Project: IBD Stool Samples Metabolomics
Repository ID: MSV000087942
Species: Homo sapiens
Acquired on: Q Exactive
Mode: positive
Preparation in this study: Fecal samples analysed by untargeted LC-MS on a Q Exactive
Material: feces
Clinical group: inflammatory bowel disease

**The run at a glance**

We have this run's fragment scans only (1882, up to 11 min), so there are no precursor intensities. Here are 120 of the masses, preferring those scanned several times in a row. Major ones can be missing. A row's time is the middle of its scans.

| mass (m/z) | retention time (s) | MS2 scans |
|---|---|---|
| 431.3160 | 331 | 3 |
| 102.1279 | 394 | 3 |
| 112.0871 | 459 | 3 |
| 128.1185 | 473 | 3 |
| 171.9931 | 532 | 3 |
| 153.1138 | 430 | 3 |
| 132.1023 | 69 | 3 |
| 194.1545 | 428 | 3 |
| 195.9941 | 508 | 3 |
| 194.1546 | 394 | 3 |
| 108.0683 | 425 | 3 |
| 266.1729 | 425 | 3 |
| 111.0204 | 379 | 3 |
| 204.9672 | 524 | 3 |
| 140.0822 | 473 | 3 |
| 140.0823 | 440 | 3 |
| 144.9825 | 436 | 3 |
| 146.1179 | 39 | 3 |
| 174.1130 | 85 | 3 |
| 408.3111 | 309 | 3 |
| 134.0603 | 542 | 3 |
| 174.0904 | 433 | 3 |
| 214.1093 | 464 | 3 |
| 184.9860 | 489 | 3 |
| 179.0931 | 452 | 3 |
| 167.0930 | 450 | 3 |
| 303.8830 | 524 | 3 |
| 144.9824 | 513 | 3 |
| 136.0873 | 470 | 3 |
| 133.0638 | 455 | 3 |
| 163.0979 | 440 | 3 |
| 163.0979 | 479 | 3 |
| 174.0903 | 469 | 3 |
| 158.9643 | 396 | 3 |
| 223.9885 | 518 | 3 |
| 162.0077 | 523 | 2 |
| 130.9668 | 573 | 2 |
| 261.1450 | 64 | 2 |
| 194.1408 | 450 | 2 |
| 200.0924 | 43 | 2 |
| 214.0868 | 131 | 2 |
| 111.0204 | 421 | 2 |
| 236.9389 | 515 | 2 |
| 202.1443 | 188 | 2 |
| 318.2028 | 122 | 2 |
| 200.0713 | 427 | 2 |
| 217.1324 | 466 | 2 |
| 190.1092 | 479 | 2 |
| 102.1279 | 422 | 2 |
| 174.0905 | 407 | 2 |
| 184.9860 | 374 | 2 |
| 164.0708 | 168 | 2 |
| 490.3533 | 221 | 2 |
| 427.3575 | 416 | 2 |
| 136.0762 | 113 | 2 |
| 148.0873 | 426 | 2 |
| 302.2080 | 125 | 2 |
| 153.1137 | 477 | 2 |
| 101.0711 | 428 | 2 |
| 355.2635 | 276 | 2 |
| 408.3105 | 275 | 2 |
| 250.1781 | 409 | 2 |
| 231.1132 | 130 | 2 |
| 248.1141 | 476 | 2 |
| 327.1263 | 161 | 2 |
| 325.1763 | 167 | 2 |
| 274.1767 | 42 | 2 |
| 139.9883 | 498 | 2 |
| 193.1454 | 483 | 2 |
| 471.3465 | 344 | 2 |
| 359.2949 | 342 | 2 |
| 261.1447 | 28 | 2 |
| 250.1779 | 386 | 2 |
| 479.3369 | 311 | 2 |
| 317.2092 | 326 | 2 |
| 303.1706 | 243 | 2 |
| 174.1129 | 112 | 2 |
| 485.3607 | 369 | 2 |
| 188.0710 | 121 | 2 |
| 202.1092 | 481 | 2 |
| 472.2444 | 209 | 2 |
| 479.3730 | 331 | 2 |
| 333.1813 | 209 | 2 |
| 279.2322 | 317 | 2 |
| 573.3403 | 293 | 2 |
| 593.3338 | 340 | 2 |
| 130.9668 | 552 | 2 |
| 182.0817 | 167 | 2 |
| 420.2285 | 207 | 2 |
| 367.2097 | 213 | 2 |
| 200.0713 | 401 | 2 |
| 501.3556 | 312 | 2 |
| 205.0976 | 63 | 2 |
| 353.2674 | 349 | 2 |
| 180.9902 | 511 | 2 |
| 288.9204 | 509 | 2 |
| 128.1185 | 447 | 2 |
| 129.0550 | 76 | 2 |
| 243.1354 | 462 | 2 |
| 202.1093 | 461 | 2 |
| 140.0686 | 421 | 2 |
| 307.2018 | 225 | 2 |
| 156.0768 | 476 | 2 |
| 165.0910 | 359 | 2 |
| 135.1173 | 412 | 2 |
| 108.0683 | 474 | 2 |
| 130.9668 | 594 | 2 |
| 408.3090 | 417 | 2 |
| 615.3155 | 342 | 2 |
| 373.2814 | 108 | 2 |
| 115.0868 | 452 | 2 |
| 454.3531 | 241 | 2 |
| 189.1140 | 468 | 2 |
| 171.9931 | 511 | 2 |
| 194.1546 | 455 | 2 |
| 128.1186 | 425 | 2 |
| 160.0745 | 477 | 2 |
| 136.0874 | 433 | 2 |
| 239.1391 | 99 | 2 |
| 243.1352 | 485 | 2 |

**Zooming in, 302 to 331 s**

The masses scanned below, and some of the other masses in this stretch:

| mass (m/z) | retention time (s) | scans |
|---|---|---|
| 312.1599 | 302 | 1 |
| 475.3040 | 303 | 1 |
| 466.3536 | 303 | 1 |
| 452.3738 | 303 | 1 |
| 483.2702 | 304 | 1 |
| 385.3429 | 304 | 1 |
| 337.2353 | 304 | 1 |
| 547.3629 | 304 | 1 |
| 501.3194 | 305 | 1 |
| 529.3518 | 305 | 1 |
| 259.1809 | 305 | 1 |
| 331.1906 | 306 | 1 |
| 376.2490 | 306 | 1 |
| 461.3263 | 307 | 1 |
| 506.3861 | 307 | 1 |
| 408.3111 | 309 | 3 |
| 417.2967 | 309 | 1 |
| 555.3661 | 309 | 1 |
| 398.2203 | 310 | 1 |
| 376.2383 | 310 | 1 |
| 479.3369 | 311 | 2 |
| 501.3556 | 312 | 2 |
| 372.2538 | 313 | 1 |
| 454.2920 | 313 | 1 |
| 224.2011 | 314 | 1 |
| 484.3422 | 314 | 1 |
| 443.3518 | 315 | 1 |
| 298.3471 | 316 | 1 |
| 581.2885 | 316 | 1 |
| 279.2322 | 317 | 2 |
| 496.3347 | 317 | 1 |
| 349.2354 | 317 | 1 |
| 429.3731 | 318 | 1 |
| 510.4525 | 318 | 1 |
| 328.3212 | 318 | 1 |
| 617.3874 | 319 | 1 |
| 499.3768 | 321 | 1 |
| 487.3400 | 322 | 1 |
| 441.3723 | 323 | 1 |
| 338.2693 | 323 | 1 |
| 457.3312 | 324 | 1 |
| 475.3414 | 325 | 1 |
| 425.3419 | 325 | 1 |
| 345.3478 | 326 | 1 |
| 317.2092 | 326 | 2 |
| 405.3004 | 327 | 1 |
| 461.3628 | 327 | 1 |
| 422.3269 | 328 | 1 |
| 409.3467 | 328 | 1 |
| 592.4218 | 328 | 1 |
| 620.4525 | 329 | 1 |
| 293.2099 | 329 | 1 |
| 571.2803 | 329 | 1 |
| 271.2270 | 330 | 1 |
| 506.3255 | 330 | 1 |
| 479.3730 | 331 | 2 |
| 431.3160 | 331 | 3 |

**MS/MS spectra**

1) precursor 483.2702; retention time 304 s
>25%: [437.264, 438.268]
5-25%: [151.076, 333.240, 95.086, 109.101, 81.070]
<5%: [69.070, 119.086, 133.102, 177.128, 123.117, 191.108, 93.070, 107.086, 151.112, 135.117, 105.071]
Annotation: Assigned ions: 437.264 C23H37N2O6+, 151.076 C9H11O2+. Ion C24H39N2O8+; neutral C24H38N2O8, RDBE 7; structure open.

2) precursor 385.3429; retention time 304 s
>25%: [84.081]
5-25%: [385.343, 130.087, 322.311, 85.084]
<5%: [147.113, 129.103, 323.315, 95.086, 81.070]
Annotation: Peaks explained: 130.087 C6H12NO2+, 84.081 C5H10N+. Likely formula C22H44N2O3 ([M+H]+, ion C22H45N2O3+). (p = 0.98). Likely class: Carboxylic acids and derivatives.
Structure candidates for C22H44N2O3 [M+H]+, most likely first: 2-amino-6-(hexadecanoylamino)hexanoic acid, CCCCCCCCCCCCCCCC(=O)NCCCCC(N)C(=O)O: 18% | Lys-C16:0, CCCCCCCCCCCCCCCC(=O)NC(CCCCN)C(=O)O: 12% | none of these: 70%

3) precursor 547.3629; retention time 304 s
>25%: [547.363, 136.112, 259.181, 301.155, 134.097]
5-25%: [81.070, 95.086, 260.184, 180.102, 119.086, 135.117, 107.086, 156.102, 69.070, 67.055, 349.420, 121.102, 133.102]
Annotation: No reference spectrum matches. No confident formula. Low-mass fragments fit 136.112 C9H14N+, 134.097 C9H12N+, 119.086 C9H11+, 95.086 C7H11+, 81.070 C6H9+.

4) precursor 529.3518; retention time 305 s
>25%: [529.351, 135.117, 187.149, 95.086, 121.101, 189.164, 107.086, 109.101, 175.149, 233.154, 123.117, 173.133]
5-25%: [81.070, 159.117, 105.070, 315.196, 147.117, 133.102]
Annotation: Fragments: 187.149 C14H19+, 135.117 C10H15+. Level 3: related to the [M+H]+ ion of a known compound, COC(=O)C1(C)CCC2(C)CCC3(C)C(=C2C1)CC(=O)C1C2(C)CCC(O)C(C)(C)C2CCC13C, with +CO2 (+43.9898 Da). (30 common, 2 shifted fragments) That gives C32H48O6 ([M+H]+). The scaffold is a hypothesis.

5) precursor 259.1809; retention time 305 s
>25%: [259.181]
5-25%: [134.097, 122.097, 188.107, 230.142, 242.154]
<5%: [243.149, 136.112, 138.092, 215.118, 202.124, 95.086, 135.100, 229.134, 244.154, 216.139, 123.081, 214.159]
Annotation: Assigned ions: 243.149 C15H19N2O+, 242.154 C16H20NO+, 188.107 C12H14NO+, 136.112 C9H14N+, 134.097 C9H12N+, 122.097 C8H12N+. Ion formula C16H23N2O+; adduct and structure open. (p = 0.95)

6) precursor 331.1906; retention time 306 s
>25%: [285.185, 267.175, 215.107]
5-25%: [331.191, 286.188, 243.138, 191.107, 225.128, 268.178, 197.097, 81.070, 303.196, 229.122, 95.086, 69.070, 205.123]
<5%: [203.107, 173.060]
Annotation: Neutral losses: CH2O2 (formic acid (or H2O + CO)) to 285.185, C4H8O2 (C4H8O2) to 243.138. Tentative: carnosol (C20H26O4, [M+H]+), c1(O)c(C(C)C)cc2c(c1O)C13CCCC(C)(C)C1CC2OC3=O, or a close isomer.

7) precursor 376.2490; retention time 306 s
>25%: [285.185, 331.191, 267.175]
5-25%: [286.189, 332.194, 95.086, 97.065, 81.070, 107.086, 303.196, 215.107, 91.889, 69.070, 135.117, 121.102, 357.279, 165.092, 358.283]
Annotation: Assigned ions: 331.191 C20H27O4+, 285.185 C19H25O2+, 267.175 C19H23O+. Likely formula C22H30O4 ([M+NH4]+, ion C22H34NO4+). (p = 0.80)

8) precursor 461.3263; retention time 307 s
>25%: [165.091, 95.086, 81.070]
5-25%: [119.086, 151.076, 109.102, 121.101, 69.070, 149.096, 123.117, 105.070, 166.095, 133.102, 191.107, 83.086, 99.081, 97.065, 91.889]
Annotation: Assigned product ions: 165.091 C10H13O2+, 95.086 C7H11+. Ion formula C28H45O5+; adduct and structure open. (p = 0.98) Likely class: Prenol lipids.

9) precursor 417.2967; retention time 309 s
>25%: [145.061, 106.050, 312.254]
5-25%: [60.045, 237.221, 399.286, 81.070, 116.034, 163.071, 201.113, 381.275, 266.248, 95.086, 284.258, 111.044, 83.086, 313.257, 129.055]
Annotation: Fragment formulas: 312.254 C18H34NO3+, 145.061 C5H9N2O3+, 106.050 C3H8NO3+, 60.045 C2H6NO+. Likely formula C21H40N2O6 ([M+H]+, ion C21H41N2O6+). (p = 0.98). Likely class: Carboxylic acids and derivatives.
Structure candidates for C21H40N2O6 [M+H]+, most likely first: CCCCCCCCCCCCCC(O)CC(=O)NCC(=O)NC(CO)C(=O)O (in silico): 15% | CC(C)CCCCCCCCCCC(O)CC(=O)NCC(=O)NC(CO)C(=O)O (in silico): 6% | none of these: 79%

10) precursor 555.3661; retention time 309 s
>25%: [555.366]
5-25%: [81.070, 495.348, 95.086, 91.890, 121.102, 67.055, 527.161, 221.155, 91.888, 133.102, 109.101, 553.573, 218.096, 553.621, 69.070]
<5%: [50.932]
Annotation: Peaks explained: 495.348 C32H47O4+, 121.102 C9H13+, 95.086 C7H11+, 81.070 C6H9+. Best ion formula, uncertain: C32H52NaO6+. (p = 0.74)

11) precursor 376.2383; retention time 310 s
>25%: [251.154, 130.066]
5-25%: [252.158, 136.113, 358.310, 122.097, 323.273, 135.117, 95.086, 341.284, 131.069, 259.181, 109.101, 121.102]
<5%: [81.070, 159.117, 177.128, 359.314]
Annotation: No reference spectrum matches. Candidate ion formulas, none certain: C24H30N3O+ 0.30. Low-mass fragments fit 136.113 C9H14N+, 135.117 C10H15+, 130.066 C9H8N+, 122.097 C8H12N+, 95.086 C7H11+.

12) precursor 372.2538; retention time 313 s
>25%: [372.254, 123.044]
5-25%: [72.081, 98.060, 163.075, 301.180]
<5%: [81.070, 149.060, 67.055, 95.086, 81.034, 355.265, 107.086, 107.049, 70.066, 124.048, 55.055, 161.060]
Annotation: Assigned product ions: 123.044 C7H7O2+, 98.060 C5H8NO+, 72.081 C4H10N+. Likely formula C23H33NO3 ([M+H]+, ion C23H34NO3+). (p = 0.88).
Structure candidates for C23H33NO3 [M+H]+, most likely first: O=C(C=CC=CCCCCCCCCc1ccc(O)c(O)c1)N1CCCC1 (in silico): 17% | none of these: 83%

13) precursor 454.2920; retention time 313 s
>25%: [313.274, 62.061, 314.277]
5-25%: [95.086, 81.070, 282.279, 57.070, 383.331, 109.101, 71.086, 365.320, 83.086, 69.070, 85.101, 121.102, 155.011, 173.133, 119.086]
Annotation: Peaks explained: 313.274 C19H37O3+, 95.086 C7H11+, 81.070 C6H9+, 62.061 C2H8NO+. [M+H]+ of LPE 16:0, C21H44NO7P (rule-based lipid annotation).

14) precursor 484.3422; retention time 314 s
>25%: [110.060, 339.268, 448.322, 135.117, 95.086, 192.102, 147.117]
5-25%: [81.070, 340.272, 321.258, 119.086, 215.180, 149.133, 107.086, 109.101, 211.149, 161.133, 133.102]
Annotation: Fragment formulas: 448.322 C30H42NO2+, 339.268 C24H35O+, 110.060 C6H8NO+. Likely formula C30H45NO4 ([M+H]+, ion C30H46NO4+). (p = 0.96). Likely class: Steroids and steroid derivatives.
Structure candidates for C30H45NO4 [M+H]+, most likely first: CC(CCC(=O)Nc1ccccc1O)C1CCC2C3CCC4CC(O)CCC4(C)C3CC(O)C12C (in silico): 13% | none of these: 87%

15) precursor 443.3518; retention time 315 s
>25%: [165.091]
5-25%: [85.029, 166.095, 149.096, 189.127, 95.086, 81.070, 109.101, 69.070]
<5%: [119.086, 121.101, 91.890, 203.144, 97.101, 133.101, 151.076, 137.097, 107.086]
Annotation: Assigned ions: 165.091 C10H13O2+, 85.029 C4H5O2+. Ion formula C29H47O3+; adduct and structure open. (p = 0.99). Likely class: Prenol lipids.
Structure candidates, most likely first: CC(=CCCC(C)(O)C=Cc1c(C)c(O)c(C)c(C)c1O)CCC=C(C)CCCC(C)C as [M+H]+: 8% | 13'-carboxy-alpha-tocopherol, Cc1c(C)c2c(c(C)c1O)CCC(C)(CCCC(C)CCCC(C)CCCC(C)C(=O)O)O2 as [M+H-H2O]+: 4% | none of these: 88%

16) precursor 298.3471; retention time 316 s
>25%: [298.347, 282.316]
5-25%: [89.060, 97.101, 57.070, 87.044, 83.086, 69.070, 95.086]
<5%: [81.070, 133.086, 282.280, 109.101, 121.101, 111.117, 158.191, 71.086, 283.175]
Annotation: Peaks explained: 282.316 C19H40N+, 97.101 C7H13+, 57.070 C4H9+. Ion formula C20H44N+; adduct and structure open. (p = 0.96) Likely class: Organonitrogen compounds.

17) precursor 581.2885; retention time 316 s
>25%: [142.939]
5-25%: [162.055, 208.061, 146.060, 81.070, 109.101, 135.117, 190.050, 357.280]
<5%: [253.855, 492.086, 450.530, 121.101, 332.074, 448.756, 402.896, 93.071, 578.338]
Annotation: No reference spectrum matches. No confident formula. Low-mass fragments fit 135.117 C10H15+, 109.101 C8H13+, 81.070 C6H9+.

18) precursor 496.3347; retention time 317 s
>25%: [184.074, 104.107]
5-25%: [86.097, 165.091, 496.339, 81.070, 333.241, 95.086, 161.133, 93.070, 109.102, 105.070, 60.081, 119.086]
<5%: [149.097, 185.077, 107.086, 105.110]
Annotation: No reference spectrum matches. No confident formula. Low-mass fragments fit 161.133 C12H17+, 104.107 C5H14NO+, 95.086 C7H11+, 86.097 C5H12N+, 81.070 C6H9+.

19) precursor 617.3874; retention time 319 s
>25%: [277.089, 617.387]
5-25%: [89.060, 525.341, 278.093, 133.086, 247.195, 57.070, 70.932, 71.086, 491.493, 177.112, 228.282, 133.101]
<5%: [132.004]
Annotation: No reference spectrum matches. No confident formula. Low-mass fragments fit 133.101 C10H13+, 133.086 C6H13O3+, 89.060 C4H9O2+, 71.086 C5H11+, 57.070 C4H9+.

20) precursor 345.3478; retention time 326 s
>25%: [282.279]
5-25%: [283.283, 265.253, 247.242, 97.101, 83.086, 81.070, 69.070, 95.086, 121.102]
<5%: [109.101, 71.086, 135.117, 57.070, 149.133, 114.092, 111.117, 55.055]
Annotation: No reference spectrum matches. Candidate ion formulas, none certain: C20H45N2O2+ 0.34. Low-mass fragments fit 97.101 C7H13+, 95.086 C7H11+, 83.086 C6H11+, 81.070 C6H9+, 69.070 C5H9+.

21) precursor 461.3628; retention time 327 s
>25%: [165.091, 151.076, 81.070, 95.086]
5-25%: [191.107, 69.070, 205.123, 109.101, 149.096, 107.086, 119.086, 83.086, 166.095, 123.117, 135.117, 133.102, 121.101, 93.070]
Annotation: Ion formula C29H49O4+; adduct and structure open. (p = 1.00) Likely class: Prenol lipids.

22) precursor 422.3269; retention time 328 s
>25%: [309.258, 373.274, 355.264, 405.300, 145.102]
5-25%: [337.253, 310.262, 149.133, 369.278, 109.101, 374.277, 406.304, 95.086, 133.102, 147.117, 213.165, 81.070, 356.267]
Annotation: Assigned product ions: 405.300 C25H41O4+, 373.274 C24H37O3+, 355.264 C24H35O2+, 309.258 C23H33+. [M+NH4]+ of C25H40O4: methyl (3alpha)-3-hydroxy-12-oxocholan-24-oate, COC(=O)CCC(C)C1CCC2C3CCC4CC(O)CCC4(C)C3CC(=O)C12C, or an isomer much like it. (p = 0.90). Likely class: Steroids and steroid derivatives.
Structure candidates for C25H40O4 [M+NH4]+, most likely first: methyl (3alpha)-3-hydroxy-12-oxocholan-24-oate, COC(=O)CCC(C)C1CCC2C3CCC4CC(O)CCC4(C)C3CC(=O)C12C: 35% | COC1CCC2(C)C(CCC3C2CC(=O)C2(C)C(C(C)CCC(=O)O)CCC32)C1: 9% | COC(=O)CCC(C)C1CCC2C3CCC4CCCCC4(C)C3C(O)C(=O)C12C: 3% | none of these: 53%

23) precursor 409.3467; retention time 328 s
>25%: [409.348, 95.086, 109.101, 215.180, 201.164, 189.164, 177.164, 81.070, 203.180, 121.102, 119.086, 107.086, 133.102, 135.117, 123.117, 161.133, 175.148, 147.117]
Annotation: Ion formula C29H45O+; adduct and structure open. (p = 1.00)

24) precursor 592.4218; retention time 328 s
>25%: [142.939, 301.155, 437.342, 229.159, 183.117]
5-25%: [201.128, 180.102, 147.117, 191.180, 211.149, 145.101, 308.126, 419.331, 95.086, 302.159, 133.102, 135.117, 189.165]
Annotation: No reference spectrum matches. No confident formula. Low-mass fragments fit 147.117 C11H15+, 145.101 C11H13+, 135.117 C10H15+, 133.102 C10H13+, 95.086 C7H11+.

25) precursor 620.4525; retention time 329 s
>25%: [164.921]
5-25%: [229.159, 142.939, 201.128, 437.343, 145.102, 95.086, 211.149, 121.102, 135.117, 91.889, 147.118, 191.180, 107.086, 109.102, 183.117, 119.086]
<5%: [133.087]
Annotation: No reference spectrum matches. No confident formula. Low-mass fragments fit 147.118 C11H15+, 145.102 C11H13+, 135.117 C10H15+, 121.102 C9H13+, 95.086 C7H11+.

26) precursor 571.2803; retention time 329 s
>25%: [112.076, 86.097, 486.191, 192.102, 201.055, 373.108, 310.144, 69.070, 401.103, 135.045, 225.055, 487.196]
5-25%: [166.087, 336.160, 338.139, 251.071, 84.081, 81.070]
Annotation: Assigned ions: 112.076 C6H10NO+, 86.097 C5H12N+. Likely formula C34H38N2O6 ([M+H]+, ion C34H39N2O6+). (p = 0.97). Likely class: Benzodioxoles.
Structure candidates for C34H38N2O6 [M+H]+, most likely first: O=C(C1C=CC(c2ccc3c(c2)OCO3)C(C=Cc2ccc3c(c2)OCO3)C1C(=O)N1CCCCC1)N1CCCCC1: 14% | O=C(C1C=CC(c2ccc3c(c2)OCO3)C(C(=O)N2CCCCC2)C1C=Cc1ccc2c(c1)OCO2)N1CCCCC1: 5% | O=C(C=CC1C(C(=O)N2CCCCC2)C(C=Cc2ccc3c(c2)OCO3)C1c1ccc2c(c1)OCO2)N1CCCCC1: 3% | O=C(C=CC1C(C(=O)N2CCCCC2)C=CC(c2ccc3c(c2)OCO3)C1c1ccc2c(c1)OCO2)N1CCCCC1: 3% | none of these: 75%

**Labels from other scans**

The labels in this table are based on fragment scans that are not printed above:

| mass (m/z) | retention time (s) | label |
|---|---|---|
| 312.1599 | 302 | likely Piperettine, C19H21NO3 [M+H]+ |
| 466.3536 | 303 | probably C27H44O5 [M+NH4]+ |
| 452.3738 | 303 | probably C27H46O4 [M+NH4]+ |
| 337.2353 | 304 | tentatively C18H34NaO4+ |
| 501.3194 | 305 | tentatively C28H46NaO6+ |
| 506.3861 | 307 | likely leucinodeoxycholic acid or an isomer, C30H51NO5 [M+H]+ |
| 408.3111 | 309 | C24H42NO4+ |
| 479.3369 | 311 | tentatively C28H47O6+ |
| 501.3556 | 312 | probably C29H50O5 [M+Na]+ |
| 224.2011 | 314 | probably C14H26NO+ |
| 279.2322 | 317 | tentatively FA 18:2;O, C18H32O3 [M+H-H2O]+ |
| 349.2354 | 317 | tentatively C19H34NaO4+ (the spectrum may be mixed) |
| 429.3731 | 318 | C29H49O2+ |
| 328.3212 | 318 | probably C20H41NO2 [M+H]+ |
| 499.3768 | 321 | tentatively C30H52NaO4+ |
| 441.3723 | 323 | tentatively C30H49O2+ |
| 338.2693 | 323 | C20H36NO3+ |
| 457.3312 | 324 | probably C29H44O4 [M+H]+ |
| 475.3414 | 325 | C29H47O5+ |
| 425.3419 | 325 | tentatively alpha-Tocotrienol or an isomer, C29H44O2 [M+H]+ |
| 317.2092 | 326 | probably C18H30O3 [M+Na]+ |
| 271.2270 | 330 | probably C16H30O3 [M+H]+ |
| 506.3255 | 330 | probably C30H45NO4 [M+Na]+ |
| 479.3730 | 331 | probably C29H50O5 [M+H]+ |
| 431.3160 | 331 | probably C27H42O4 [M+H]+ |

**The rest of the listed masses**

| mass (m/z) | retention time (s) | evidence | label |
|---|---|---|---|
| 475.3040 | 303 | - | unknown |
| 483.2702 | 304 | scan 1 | C24H39N2O8+ |
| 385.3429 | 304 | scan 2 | probably C22H44N2O3 [M+H]+ |
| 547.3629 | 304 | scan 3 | unknown |
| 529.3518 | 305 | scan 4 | probably C32H48O6 [M+H]+ |
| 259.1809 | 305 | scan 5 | C16H23N2O+ |
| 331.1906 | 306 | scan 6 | tentatively carnosol or an isomer, C20H26O4 [M+H]+ |
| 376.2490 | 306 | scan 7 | probably C22H30O4 [M+NH4]+ |
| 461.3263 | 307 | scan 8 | C28H45O5+ |
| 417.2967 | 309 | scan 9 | probably C21H40N2O6 [M+H]+ |
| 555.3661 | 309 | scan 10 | tentatively C32H52NaO6+ |
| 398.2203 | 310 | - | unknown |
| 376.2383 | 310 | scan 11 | unknown |
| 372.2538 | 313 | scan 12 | probably C23H33NO3 [M+H]+ |
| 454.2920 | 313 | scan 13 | LPE 16:0, C21H44NO7P [M+H]+ |
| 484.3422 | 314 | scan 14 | probably C30H45NO4 [M+H]+ |
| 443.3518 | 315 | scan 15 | C29H47O3+ |
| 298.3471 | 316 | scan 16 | C20H44N+ |
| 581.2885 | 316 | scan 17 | unknown |
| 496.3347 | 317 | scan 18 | unknown |
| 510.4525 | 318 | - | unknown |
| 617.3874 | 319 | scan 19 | unknown |
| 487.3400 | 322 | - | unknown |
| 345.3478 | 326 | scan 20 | unknown |
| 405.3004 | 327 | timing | probably [M+H]+ of the molecule that gives 422.3269 (C25H40O4) |
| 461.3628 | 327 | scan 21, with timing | probably [M+H-H2O]+ of the molecule that gives 479.3730 (C29H50O5) |
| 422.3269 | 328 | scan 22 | methyl (3alpha)-3-hydroxy-12-oxocholan-24-oate or an isomer, C25H40O4 [M+NH4]+ |
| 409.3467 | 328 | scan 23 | C29H45O+ |
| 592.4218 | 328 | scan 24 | unknown |
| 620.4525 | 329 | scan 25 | unknown |
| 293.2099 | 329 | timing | probably [M+Na]+ of the molecule that gives 271.2270 (C16H30O3) |
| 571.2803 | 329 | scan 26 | probably C34H38N2O6 [M+H]+ |

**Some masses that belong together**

- At 328 s, 2 masses probably come from one molecule, methyl (3alpha)-3-hydroxy-12-oxocholan-24-oate or an isomer (C25H40O4): 422.3269 [M+NH4]+ and 405.3004 [M+H]+.
- At 330 s, 2 masses probably come from one molecule, C16H30O3: 271.2270 [M+H]+ and 293.2099 [M+Na]+.
- At 331 s, 2 masses probably come from one molecule, C29H50O5: 479.3730 [M+H]+ and 461.3628 [M+H-H2O]+.